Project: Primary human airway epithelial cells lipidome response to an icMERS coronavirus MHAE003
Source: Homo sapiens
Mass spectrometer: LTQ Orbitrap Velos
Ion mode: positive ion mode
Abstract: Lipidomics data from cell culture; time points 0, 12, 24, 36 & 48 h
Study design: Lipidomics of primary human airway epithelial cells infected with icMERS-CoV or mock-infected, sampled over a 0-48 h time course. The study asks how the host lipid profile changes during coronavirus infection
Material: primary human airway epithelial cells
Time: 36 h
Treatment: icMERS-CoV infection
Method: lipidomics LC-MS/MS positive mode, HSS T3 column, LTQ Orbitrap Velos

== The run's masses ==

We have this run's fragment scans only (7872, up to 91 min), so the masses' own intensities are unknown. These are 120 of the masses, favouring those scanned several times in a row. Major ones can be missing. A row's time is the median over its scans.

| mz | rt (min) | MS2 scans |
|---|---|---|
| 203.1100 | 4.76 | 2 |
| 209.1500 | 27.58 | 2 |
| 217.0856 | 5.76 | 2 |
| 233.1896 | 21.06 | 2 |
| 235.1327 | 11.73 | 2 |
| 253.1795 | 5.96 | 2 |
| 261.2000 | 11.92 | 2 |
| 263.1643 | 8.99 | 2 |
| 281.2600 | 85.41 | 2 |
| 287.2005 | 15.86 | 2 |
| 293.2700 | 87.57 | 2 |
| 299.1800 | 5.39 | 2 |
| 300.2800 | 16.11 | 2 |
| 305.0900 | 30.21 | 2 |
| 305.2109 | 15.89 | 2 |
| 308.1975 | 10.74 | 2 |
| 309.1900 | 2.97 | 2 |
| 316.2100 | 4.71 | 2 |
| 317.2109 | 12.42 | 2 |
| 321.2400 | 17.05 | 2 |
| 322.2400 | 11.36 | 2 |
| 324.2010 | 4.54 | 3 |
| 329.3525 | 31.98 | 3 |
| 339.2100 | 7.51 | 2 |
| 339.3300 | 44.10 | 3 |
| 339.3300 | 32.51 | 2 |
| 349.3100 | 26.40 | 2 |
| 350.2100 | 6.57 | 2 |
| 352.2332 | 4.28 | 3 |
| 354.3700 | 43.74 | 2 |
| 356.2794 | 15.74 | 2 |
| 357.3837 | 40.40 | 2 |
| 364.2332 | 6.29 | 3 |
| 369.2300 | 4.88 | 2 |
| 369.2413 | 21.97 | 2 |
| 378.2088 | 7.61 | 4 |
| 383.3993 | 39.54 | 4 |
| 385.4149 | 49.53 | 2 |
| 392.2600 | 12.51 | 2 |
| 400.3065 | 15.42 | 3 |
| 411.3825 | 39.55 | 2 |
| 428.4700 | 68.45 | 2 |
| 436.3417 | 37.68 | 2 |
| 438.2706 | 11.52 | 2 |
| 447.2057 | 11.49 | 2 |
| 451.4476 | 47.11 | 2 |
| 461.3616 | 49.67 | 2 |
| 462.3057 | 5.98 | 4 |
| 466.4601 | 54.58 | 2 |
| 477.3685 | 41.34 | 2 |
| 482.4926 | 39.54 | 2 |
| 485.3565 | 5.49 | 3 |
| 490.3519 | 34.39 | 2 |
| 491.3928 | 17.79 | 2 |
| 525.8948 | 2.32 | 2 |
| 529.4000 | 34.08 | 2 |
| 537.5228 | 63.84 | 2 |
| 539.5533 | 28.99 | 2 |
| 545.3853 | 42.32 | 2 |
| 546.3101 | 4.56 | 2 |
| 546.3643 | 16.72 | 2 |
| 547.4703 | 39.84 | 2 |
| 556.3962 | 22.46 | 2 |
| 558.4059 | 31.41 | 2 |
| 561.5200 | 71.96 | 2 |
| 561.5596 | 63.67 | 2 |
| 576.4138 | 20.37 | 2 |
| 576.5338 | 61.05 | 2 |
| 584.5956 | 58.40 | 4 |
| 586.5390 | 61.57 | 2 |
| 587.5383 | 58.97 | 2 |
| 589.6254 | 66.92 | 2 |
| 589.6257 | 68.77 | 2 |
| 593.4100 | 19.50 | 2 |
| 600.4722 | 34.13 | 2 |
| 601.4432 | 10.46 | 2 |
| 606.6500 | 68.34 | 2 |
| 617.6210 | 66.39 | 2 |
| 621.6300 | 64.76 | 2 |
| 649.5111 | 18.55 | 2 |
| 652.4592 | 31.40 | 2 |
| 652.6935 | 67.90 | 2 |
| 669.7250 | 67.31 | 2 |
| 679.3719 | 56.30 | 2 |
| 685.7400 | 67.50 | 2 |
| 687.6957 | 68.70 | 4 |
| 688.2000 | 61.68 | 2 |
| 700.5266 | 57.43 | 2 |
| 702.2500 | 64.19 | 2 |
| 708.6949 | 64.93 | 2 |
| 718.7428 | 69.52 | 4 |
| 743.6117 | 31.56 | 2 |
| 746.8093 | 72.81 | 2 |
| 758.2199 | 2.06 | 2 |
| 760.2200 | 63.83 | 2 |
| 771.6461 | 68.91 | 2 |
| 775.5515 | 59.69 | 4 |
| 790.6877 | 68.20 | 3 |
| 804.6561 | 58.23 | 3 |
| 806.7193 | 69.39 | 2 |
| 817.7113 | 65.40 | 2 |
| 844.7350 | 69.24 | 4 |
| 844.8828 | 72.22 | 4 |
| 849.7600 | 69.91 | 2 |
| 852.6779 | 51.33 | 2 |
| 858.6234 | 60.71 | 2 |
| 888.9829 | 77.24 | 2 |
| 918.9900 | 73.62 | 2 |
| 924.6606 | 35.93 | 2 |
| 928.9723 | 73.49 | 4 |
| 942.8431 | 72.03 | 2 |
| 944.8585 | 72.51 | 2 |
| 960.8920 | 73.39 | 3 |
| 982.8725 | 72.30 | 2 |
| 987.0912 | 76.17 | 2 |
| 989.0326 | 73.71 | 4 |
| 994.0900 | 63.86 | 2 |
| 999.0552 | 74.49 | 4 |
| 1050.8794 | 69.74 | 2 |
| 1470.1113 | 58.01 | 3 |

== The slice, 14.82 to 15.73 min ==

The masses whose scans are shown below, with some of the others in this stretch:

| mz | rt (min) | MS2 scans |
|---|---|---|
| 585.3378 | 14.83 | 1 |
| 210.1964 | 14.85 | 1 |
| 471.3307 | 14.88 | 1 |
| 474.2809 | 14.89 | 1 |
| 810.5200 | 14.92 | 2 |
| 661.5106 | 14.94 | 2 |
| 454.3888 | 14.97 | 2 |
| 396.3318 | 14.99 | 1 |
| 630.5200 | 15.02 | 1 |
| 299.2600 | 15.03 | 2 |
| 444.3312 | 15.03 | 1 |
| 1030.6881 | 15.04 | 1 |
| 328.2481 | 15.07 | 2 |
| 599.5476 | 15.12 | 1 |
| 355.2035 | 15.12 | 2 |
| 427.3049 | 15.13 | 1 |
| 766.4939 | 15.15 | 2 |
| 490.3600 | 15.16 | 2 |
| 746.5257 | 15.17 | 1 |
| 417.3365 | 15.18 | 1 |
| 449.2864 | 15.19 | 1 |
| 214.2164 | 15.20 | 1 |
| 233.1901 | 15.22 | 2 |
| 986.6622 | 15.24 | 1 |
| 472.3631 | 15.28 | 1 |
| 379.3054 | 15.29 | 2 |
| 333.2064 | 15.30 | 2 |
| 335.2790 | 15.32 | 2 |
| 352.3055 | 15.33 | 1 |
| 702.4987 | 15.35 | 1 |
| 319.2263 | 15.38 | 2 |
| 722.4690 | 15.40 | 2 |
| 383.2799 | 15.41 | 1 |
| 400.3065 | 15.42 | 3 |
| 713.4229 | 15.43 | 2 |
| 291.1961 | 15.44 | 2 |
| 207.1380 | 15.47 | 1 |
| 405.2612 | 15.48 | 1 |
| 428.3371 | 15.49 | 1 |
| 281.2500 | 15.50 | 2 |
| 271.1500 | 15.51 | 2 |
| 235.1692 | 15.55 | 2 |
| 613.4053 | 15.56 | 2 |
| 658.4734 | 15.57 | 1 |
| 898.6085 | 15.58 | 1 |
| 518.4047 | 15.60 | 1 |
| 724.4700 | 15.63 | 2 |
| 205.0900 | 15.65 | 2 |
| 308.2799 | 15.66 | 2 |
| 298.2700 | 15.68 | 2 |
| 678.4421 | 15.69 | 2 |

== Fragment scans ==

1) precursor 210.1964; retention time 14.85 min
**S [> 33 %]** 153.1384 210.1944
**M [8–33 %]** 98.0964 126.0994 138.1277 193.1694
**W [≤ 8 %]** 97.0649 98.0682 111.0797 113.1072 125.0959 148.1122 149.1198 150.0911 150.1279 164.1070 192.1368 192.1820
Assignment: Formula candidates: C12H24N3+ 0.84. The first would be C12H23N3 as [M+H]+. Under C12H24N3+: peaks explained: 193.1694 C12H21N2+, 153.1384 C9H17N2+, 138.1277 C9H16N+, 113.1072 C6H13N2+, 98.0964 C6H12N+. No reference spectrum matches.

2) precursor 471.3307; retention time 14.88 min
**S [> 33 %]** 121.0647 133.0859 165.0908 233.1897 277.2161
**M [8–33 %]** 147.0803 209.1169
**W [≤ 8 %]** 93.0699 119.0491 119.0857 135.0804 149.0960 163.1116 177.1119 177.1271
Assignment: [M+H]+ of C26H46O7; best candidate, uncertain: CC(C)(C)CC(C)(C)c1ccc(OCCOCCOCCOCCOCCOCCO)cc1.
Ranked candidates for C26H46O7 [M+H]+:
  CC(C)(C)CC(C)(C)c1ccc(OCCOCCOCCOCCOCCOCCO)cc1, p=0.67
  other, p=0.33
Fragment ions:
  277.2161: C18H29O2+
  233.1897: C16H25O+
  209.1169: C12H17O3+
  177.1271: C12H17O+
  165.0908: C10H13O2+
  149.0960: C10H13O+
  147.0803: C10H11O+
  121.0647: C8H9O+
  119.0491: C8H7O+
  93.0699: C7H9+

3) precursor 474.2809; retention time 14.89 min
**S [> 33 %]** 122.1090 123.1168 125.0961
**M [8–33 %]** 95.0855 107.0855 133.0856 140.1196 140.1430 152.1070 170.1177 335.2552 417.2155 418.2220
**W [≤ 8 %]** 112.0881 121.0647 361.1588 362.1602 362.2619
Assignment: Small ions: 140.1430 C9H18N+, 123.1168 C9H15+, 107.0855 C8H11+, 95.0855 C7H11+. Formula candidates: C27H40NO6+ 0.08. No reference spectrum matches.

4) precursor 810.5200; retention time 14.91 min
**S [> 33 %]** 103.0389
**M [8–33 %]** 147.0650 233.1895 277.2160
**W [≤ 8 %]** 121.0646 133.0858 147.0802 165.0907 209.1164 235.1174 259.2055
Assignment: Likely formula C40H72O15 ([M+NH4]+, ion C40H76NO15+).
Ranked candidates for C40H72O15 [M+NH4]+:
  CCCCCCCCc1ccc(OCCOCCOCCOCCOCCOCCOCCOCCOCCOCCOCCOCCOCC(=O)O)cc1, p=0.25
  CC(C)(C)CC(C)(C)c1ccc(OCCOCCOCCOCCOCCOCCOCCOCCOCCOCCOCCOCCOCC(=O)O)cc1 (in silico), p=0.13
  other, p=0.62
Fragment ions:
  277.2160: C18H29O2+
  233.1895: C16H25O+
  165.0907: C10H13O2+
  147.0802: C10H11O+
  147.0650: C6H11O4+
  133.0858: C6H13O3+
  121.0646: C8H9O+
  103.0389: C4H7O3+

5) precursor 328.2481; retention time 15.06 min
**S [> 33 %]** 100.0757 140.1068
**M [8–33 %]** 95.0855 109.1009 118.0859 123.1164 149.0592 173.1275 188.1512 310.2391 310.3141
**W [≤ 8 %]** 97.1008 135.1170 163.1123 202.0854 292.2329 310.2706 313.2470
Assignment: Best ion formula, uncertain: C18H34NO4+.
Fragment ions:
  310.2391: C18H32NO3+ loss of H2O
  163.1123: C11H15O+
  149.0592: C9H9O2+
  140.1068: C8H14NO+
  135.1170: C10H15+
  123.1164: C9H15+
  118.0859: C5H12NO2+
  109.1009: C8H13+
  100.0757: C5H10NO+
  97.1008: C7H13+
  95.0855: C7H11+

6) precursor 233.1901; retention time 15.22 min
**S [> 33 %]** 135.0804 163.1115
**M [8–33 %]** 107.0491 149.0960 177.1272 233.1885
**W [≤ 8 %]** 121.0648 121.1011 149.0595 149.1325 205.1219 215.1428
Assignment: Composition C16H25O+; not identified further.
Ranked candidates for C16H24O [M+H]+:
  6-ethoxy-1,1,4,4-tetramethyl-2,3-dihydronaphthalene, CCOc1ccc2c(c1)C(C)(C)CCC2(C)C, p=0.06
  3-ethyl-5,5,8,8-tetramethyl-6,7-dihydronaphthalen-2-ol, CCc1cc2c(cc1O)C(C)(C)CCC2(C)C, p=0.05
  other, p=0.89
Fragment ions:
  233.1885: C16H25O+ precursor
  177.1272: C12H17O+ loss of C4H8
  163.1115: C11H15O+ loss of C5H10
  149.0960: C10H13O+ loss of C6H12
  135.0804: C9H11O+ loss of C7H14
  107.0491: C7H7O+

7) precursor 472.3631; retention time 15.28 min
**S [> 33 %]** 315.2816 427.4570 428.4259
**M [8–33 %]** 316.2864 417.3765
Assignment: Best ion formula, uncertain: C26H50NO6+. This scan alone may not settle the call. Some main peaks are unassigned, so the spectrum may be mixed.

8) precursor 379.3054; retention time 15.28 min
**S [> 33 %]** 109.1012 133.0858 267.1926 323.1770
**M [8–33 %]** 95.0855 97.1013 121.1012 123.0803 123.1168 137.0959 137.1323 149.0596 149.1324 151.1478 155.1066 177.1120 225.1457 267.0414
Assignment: Likely formula C20H42O6 ([M+H]+, ion C20H43O6+). Likely class: Organooxygen compounds.
Ranked candidates for C20H42O6 [M+H]+:
  2-[2-[2-[2-(2-decoxyethoxy)ethoxy]ethoxy]ethoxy]ethanol, CCCCCCCCCCOCCOCCOCCOCCOCCO, p=0.38
  CCCCCCC(C)CCOCCOCCOCCOCCOCCO, p=0.03
  other, p=0.59
Fragment ions:
  177.1120: C8H17O4+
  155.1066: C9H15O2+
  151.1478: C11H19+
  149.1324: C11H17+
  137.1323: C10H17+
  137.0959: C9H13O+
  133.0858: C6H13O3+
  123.1168: C9H15+
  123.0803: C8H11O+
  121.1012: C9H13+
  109.1012: C8H13+
  97.1013: C7H13+
  95.0855: C7H11+

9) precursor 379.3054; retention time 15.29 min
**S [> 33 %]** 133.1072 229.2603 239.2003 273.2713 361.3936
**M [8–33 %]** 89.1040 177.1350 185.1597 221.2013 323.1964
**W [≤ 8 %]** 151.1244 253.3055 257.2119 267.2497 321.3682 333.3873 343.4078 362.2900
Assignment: Composition C20H43O6+; not identified further. This scan alone may not settle the call. Some main peaks are unassigned, so the spectrum may be mixed.

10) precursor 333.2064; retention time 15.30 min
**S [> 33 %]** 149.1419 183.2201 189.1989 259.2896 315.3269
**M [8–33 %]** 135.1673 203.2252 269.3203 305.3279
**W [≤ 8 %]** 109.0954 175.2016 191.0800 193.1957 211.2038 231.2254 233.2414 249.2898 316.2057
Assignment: Composition C20H29O4+; not identified further. This scan alone may not settle the call. Some main peaks are unassigned, so the spectrum may be mixed.

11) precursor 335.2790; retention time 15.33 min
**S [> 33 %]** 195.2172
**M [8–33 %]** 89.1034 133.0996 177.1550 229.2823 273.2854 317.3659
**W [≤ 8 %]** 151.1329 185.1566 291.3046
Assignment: Composition C18H39O5+; not identified further. This scan alone may not settle the call. Some main peaks are unassigned, so the spectrum may be mixed.

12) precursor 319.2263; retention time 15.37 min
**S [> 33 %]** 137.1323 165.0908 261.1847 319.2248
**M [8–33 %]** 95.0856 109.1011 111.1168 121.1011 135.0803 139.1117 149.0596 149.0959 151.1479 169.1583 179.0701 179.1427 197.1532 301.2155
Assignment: Composition C20H31O3+; not identified further.
Fragment ions:
  319.2248: C20H31O3+ precursor
  301.2155: C20H29O2+ loss of H2O
  261.1847: C17H25O2+ loss of C3H6O
  197.1532: C12H21O2+
  179.1427: C12H19O+
  179.0701: C10H11O3+
  169.1583: C11H21O+
  165.0908: C10H13O2+
  151.1479: C11H19+
  149.0959: C10H13O+
  149.0596: C9H9O2+
  139.1117: C9H15O+
  137.1323: C10H17+
  135.0803: C9H11O+
  121.1011: C9H13+
  111.1168: C8H15+
  109.1011: C8H13+
  95.0856: C7H11+

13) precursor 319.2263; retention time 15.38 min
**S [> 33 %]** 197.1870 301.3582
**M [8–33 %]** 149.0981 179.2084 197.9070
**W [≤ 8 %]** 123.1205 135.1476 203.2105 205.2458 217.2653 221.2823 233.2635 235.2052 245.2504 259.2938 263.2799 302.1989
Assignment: Composition C20H31O3+; not identified further. This scan alone may not settle the call. Some main peaks are unassigned, so the spectrum may be mixed.

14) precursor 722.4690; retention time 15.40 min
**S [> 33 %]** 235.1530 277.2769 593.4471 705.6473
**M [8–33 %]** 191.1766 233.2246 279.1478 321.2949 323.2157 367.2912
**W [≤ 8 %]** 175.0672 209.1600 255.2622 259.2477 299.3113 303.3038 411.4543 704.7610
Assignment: Composition C36H68NO13+; not identified further. This scan alone may not settle the call.
Fragment ions:
  411.4543: C28H59O+
  303.3038: C22H39+
  279.1478: C15H21NO4+•
  235.1530: C11H23O5+

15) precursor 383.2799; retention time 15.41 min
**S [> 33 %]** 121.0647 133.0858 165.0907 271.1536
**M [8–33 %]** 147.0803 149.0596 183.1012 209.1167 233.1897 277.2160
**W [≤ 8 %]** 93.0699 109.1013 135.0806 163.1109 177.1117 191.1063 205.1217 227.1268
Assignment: [M+H]+ of C22H38O5, probably Triton X-45(n=4), CC(C)(C)CC(C)(C)c1ccc(OCCOCCOCCOCCO)cc1. Likely class: Benzene and substituted derivatives.
Ranked candidates for C22H38O5 [M+H]+:
  Triton X-45(n=4), CC(C)(C)CC(C)(C)c1ccc(OCCOCCOCCOCCO)cc1, p=0.75
  other, p=0.25
Fragment ions:
  277.2160: C18H29O2+
  271.1536: C14H23O5+
  233.1897: C16H25O+
  227.1268: C12H19O4+
  209.1167: C12H17O3+
  205.1217: C13H17O2+
  191.1063: C12H15O2+
  183.1012: C10H15O3+
  165.0907: C10H13O2+
  149.0596: C9H9O2+
  147.0803: C10H11O+
  121.0647: C8H9O+
  93.0699: C7H9+

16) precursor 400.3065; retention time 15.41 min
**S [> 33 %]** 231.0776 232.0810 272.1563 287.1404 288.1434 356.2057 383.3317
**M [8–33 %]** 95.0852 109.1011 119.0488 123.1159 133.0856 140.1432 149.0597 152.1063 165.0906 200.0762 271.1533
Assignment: Elutes with scan 15, and the two masses fit one molecule, C22H38O5, as [M+H]+ there and [M+NH4]+ here. So this ion is probably C22H42NO5+.

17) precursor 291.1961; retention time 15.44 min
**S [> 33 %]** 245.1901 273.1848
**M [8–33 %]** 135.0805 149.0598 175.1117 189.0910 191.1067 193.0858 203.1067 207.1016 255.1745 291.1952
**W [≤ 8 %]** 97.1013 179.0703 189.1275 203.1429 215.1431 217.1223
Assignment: Likely formula C18H26O3 ([M+H]+, ion C18H27O3+).
Fragment ions:
  291.1952: C18H27O3+ precursor
  273.1848: C18H25O2+ loss of H2O
  255.1745: C18H23O+ loss of 2 H2O
  245.1901: C17H25O+ loss of CH2O2
  217.1223: C14H17O2+ loss of C4H10O
  215.1431: C15H19O+ loss of C3H8O2
  207.1016: C12H15O3+ loss of C6H12
  203.1429: C14H19O+ loss of C4H8O2
  203.1067: C13H15O2+ loss of C5H12O
  193.0858: C11H13O3+ loss of C7H14
  191.1067: C12H15O2+
  189.1275: C13H17O+
  189.0910: C12H13O2+
  179.0703: C10H11O3+
  175.1117: C12H15O+
  149.0598: C9H9O2+
  135.0805: C9H11O+
  97.1013: C7H13+

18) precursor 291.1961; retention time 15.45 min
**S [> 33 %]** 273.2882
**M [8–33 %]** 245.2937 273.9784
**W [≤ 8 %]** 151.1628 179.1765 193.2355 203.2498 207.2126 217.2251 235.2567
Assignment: Composition C18H27O3+; not identified further. This scan alone may not settle the call. Some main peaks are unassigned, so the spectrum may be mixed.

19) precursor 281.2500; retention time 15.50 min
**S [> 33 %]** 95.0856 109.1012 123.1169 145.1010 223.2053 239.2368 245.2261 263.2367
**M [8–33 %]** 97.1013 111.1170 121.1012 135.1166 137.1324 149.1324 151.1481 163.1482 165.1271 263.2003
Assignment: No formula scored well. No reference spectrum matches.

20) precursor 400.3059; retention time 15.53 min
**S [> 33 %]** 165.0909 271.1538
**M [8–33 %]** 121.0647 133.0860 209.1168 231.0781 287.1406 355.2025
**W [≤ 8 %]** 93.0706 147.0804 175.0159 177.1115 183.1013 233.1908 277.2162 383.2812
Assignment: Appears at about the same time as scan 15, and the two masses fit one molecule, C22H38O5, as [M+H]+ there and [M+NH4]+ here. [M+NH4]+ of C22H38O5, probably Triton X-45(n=4), CC(C)(C)CC(C)(C)c1ccc(OCCOCCOCCOCCO)cc1.
Ranked candidates for C22H38O5 [M+NH4]+:
  Triton X-45(n=4), CC(C)(C)CC(C)(C)c1ccc(OCCOCCOCCOCCO)cc1, p=0.72
  CCCCCC(C)(C)c1ccc(OCCOCCOCCOCCO)cc1, p=0.04
  other, p=0.24
Fragment ions:
  271.1538: C14H23O5+
  209.1168: C12H17O3+
  183.1013: C10H15O3+
  165.0909: C10H13O2+
  121.0647: C8H9O+

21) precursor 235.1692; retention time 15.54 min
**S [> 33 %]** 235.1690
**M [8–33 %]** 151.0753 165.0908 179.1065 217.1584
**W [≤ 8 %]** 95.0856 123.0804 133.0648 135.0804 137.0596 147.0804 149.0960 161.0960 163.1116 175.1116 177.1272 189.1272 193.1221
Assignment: Likely formula C15H22O2 ([M+H]+, ion C15H23O2+). Likely class: Organooxygen compounds.
Fragment ions:
  235.1690: C15H23O2+ precursor
  217.1584: C15H21O+ loss of H2O
  193.1221: C12H17O2+ loss of C3H6
  189.1272: C13H17O+ loss of C2H6O
  179.1065: C11H15O2+ loss of C4H8
  177.1272: C12H17O+ loss of C3H6O
  175.1116: C12H15O+ loss of C3H8O
  165.0908: C10H13O2+ loss of C5H10
  163.1116: C11H15O+ loss of C4H8O
  161.0960: C11H13O+ loss of C4H10O
  151.0753: C9H11O2+ loss of C6H12
  149.0960: C10H13O+ loss of C5H10O
  147.0804: C10H11O+ loss of C5H12O
  137.0596: C8H9O2+ loss of C7H14
  135.0804: C9H11O+
  133.0648: C9H9O+
  123.0804: C8H11O+
  95.0856: C7H11+

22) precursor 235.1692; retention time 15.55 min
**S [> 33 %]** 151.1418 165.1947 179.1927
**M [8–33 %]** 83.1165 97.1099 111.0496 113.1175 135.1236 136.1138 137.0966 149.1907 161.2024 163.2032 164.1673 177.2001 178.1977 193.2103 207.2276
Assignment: Composition C15H23O2+; not identified further. This scan alone may not settle the call. Some main peaks are unassigned, so the spectrum may be mixed.

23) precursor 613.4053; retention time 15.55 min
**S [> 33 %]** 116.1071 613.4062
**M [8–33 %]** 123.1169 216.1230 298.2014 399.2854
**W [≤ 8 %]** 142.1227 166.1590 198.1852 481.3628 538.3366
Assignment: Likely formula C32H56N2O9 ([M+H]+, ion C32H57N2O9+).
Fragment ions:
  613.4062: C32H57N2O9+ precursor
  399.2854: C21H39N2O5+
  298.2014: C16H28NO4+
  216.1230: C10H18NO4+
  198.1852: C12H24NO+
  142.1227: C8H16NO+
  123.1169: C9H15+
  116.1071: C6H14NO+

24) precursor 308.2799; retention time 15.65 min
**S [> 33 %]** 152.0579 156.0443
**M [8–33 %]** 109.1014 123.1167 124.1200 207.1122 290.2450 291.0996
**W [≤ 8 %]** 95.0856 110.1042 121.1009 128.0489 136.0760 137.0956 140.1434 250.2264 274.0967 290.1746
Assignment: Small ions: 95.0856 C7H11+. No formula scored well. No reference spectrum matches.

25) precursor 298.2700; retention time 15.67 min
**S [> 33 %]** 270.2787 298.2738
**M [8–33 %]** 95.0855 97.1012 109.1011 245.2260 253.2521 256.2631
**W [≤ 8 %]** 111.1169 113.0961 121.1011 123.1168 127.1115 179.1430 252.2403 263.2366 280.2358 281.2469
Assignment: Small ions: 97.1012 C7H13+, 95.0855 C7H11+. No formula scored well. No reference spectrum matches.

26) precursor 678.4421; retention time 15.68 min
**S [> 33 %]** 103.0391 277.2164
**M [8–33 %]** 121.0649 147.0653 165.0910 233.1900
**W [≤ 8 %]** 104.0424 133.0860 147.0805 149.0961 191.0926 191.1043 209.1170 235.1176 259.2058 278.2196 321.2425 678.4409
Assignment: Likely formula C34H60O12 ([M+NH4]+, ion C34H64NO12+).
Ranked candidates for C34H60O12 [M+NH4]+:
  CC(C)(C)CC(C)(C)c1ccc(OCCOCCOCCOCCOCCOCCOCCOCCOCCOCC(=O)O)cc1 (in silico), p=0.14
  CCCCCCCCc1ccc(OCCOCCOCCOCCOCCOCCOCCOCCOCCOCC(=O)O)cc1, p=0.14
  other, p=0.72
Fragment ions:
  678.4409: C34H64NO12+ precursor
  277.2164: C18H29O2+
  235.1176: C10H19O6+
  233.1900: C16H25O+
  209.1170: C12H17O3+
  165.0910: C10H13O2+
  147.0805: C10H11O+
  147.0653: C6H11O4+
  133.0860: C6H13O3+
  121.0649: C8H9O+
  103.0391: C4H7O3+

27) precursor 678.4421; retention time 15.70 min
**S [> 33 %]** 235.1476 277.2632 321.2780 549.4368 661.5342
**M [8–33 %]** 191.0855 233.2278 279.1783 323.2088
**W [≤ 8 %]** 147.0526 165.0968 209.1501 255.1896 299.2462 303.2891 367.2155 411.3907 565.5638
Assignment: Likely formula C34H60O12 ([M+NH4]+, ion C34H64NO12+). This scan alone may not settle the call.
Ranked candidates for C34H60O12 [M+NH4]+:
  CC(C)(C)CC(C)(C)c1ccc(OCCOCCOCCOCCOCCOCCOCCOCCOCCOCC(=O)O)cc1 (in silico), p=0.13
  CCCCCCCCc1ccc(OCCOCCOCCOCCOCCOCCOCCOCCOCCOCC(=O)O)cc1, p=0.13
  other, p=0.74
Fragment ions:
  549.4368: C30H61O8+
  323.2088: C18H29NO4+•
  321.2780: C21H37O2+
  303.2891: C18H39O3+
  279.1783: C13H27O6+
  235.1476: C18H19+
  233.2278: C17H29+
  191.0855: C15H11+

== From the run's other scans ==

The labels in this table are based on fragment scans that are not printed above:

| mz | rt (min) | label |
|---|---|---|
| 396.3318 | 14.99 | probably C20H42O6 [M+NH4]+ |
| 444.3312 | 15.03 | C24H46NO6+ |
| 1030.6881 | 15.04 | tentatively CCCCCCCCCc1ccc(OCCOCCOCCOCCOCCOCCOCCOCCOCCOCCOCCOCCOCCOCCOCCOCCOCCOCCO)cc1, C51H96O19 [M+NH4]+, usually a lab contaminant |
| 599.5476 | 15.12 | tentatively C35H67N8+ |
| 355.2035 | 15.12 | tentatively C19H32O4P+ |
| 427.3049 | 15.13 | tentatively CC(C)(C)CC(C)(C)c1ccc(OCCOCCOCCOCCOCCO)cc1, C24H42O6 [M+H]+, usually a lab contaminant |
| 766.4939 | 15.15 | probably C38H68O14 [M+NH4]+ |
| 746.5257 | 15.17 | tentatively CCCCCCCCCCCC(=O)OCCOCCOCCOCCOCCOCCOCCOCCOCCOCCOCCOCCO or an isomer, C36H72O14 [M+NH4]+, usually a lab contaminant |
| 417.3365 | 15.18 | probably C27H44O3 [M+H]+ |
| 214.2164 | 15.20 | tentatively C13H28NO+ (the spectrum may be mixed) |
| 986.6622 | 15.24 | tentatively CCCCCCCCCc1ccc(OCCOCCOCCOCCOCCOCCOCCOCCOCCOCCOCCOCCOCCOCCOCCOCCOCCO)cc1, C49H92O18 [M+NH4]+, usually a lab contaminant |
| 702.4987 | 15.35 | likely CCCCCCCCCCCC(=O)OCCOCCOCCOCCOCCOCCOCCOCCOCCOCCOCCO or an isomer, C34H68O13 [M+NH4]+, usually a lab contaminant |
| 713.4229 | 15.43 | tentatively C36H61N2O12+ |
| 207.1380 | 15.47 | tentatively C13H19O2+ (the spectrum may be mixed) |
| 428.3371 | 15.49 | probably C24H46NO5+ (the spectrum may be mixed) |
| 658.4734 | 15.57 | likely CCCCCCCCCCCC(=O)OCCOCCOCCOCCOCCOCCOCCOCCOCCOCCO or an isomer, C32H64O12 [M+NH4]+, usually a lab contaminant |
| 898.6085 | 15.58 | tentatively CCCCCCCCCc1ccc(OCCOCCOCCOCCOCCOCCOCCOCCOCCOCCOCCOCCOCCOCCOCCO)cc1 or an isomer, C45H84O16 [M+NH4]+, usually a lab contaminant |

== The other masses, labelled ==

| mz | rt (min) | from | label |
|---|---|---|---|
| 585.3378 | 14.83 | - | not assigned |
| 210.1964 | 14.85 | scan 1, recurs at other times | not assigned (perhaps background, or a peak's tail) |
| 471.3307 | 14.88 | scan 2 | tentatively CC(C)(C)CC(C)(C)c1ccc(OCCOCCOCCOCCOCCOCCO)cc1, C26H46O7 [M+H]+, usually a lab contaminant |
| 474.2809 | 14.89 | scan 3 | not assigned |
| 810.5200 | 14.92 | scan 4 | probably C40H72O15 [M+NH4]+ |
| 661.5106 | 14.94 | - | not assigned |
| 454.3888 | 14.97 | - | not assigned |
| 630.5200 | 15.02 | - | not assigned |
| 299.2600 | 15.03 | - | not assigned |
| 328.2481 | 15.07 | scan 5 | tentatively C18H34NO4+ |
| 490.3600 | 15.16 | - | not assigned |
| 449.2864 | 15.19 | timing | probably [M+Na]+ of the molecule that gives 427.3049 (tentatively CC(C)(C)CC(C)(C)c1ccc(OCCOCCOCCOCCOCCO)cc1), usually a lab contaminant |
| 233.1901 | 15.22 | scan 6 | C16H25O+ |
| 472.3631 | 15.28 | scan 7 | tentatively C26H50NO6+ (the spectrum may be mixed) |
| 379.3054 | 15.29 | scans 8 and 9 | probably C20H42O6 [M+H]+ |
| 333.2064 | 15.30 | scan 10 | probably C20H29O4+ (the spectrum may be mixed) |
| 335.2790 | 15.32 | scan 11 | probably C18H39O5+ (the spectrum may be mixed) |
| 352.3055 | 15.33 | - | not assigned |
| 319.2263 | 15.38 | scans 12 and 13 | C20H31O3+ |
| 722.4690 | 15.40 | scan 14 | probably C36H68NO13+, in a PEG-type series, so probably a contaminant |
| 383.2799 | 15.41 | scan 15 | likely Triton X-45(n=4), C22H38O5 [M+H]+, usually a lab contaminant |
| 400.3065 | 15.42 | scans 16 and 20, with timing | probably [M+NH4]+ of the molecule that gives 383.2799 (likely Triton X-45(n=4)), usually a lab contaminant |
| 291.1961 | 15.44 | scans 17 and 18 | probably C18H26O3 [M+H]+ |
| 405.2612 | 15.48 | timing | probably [M+Na]+ of the molecule that gives 383.2799 (likely Triton X-45(n=4)), usually a lab contaminant |
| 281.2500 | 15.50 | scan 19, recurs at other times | not assigned (perhaps background, or a peak's tail) |
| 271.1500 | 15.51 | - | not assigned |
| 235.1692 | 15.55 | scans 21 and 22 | probably C15H22O2 [M+H]+ |
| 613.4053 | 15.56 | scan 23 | probably C32H56N2O9 [M+H]+ |
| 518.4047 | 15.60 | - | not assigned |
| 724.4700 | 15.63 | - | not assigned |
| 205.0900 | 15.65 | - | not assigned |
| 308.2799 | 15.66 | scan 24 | not assigned |
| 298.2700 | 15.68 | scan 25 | not assigned |
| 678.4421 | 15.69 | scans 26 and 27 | probably C34H60O12 [M+NH4]+, in a PEG-type series, so probably a contaminant |

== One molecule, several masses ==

- At 15.13 min, 2 masses probably come from one molecule, tentatively CC(C)(C)CC(C)(C)c1ccc(OCCOCCOCCOCCOCCO)cc1 (C24H42O6), usually a lab contaminant: 427.3049 [M+H]+ and 449.2864 [M+Na]+.
- At 15.41 min, 3 masses probably come from one molecule, likely Triton X-45(n=4) (C22H38O5), usually a lab contaminant: 383.2799 [M+H]+, 405.2612 [M+Na]+ and 400.3065 [M+NH4]+.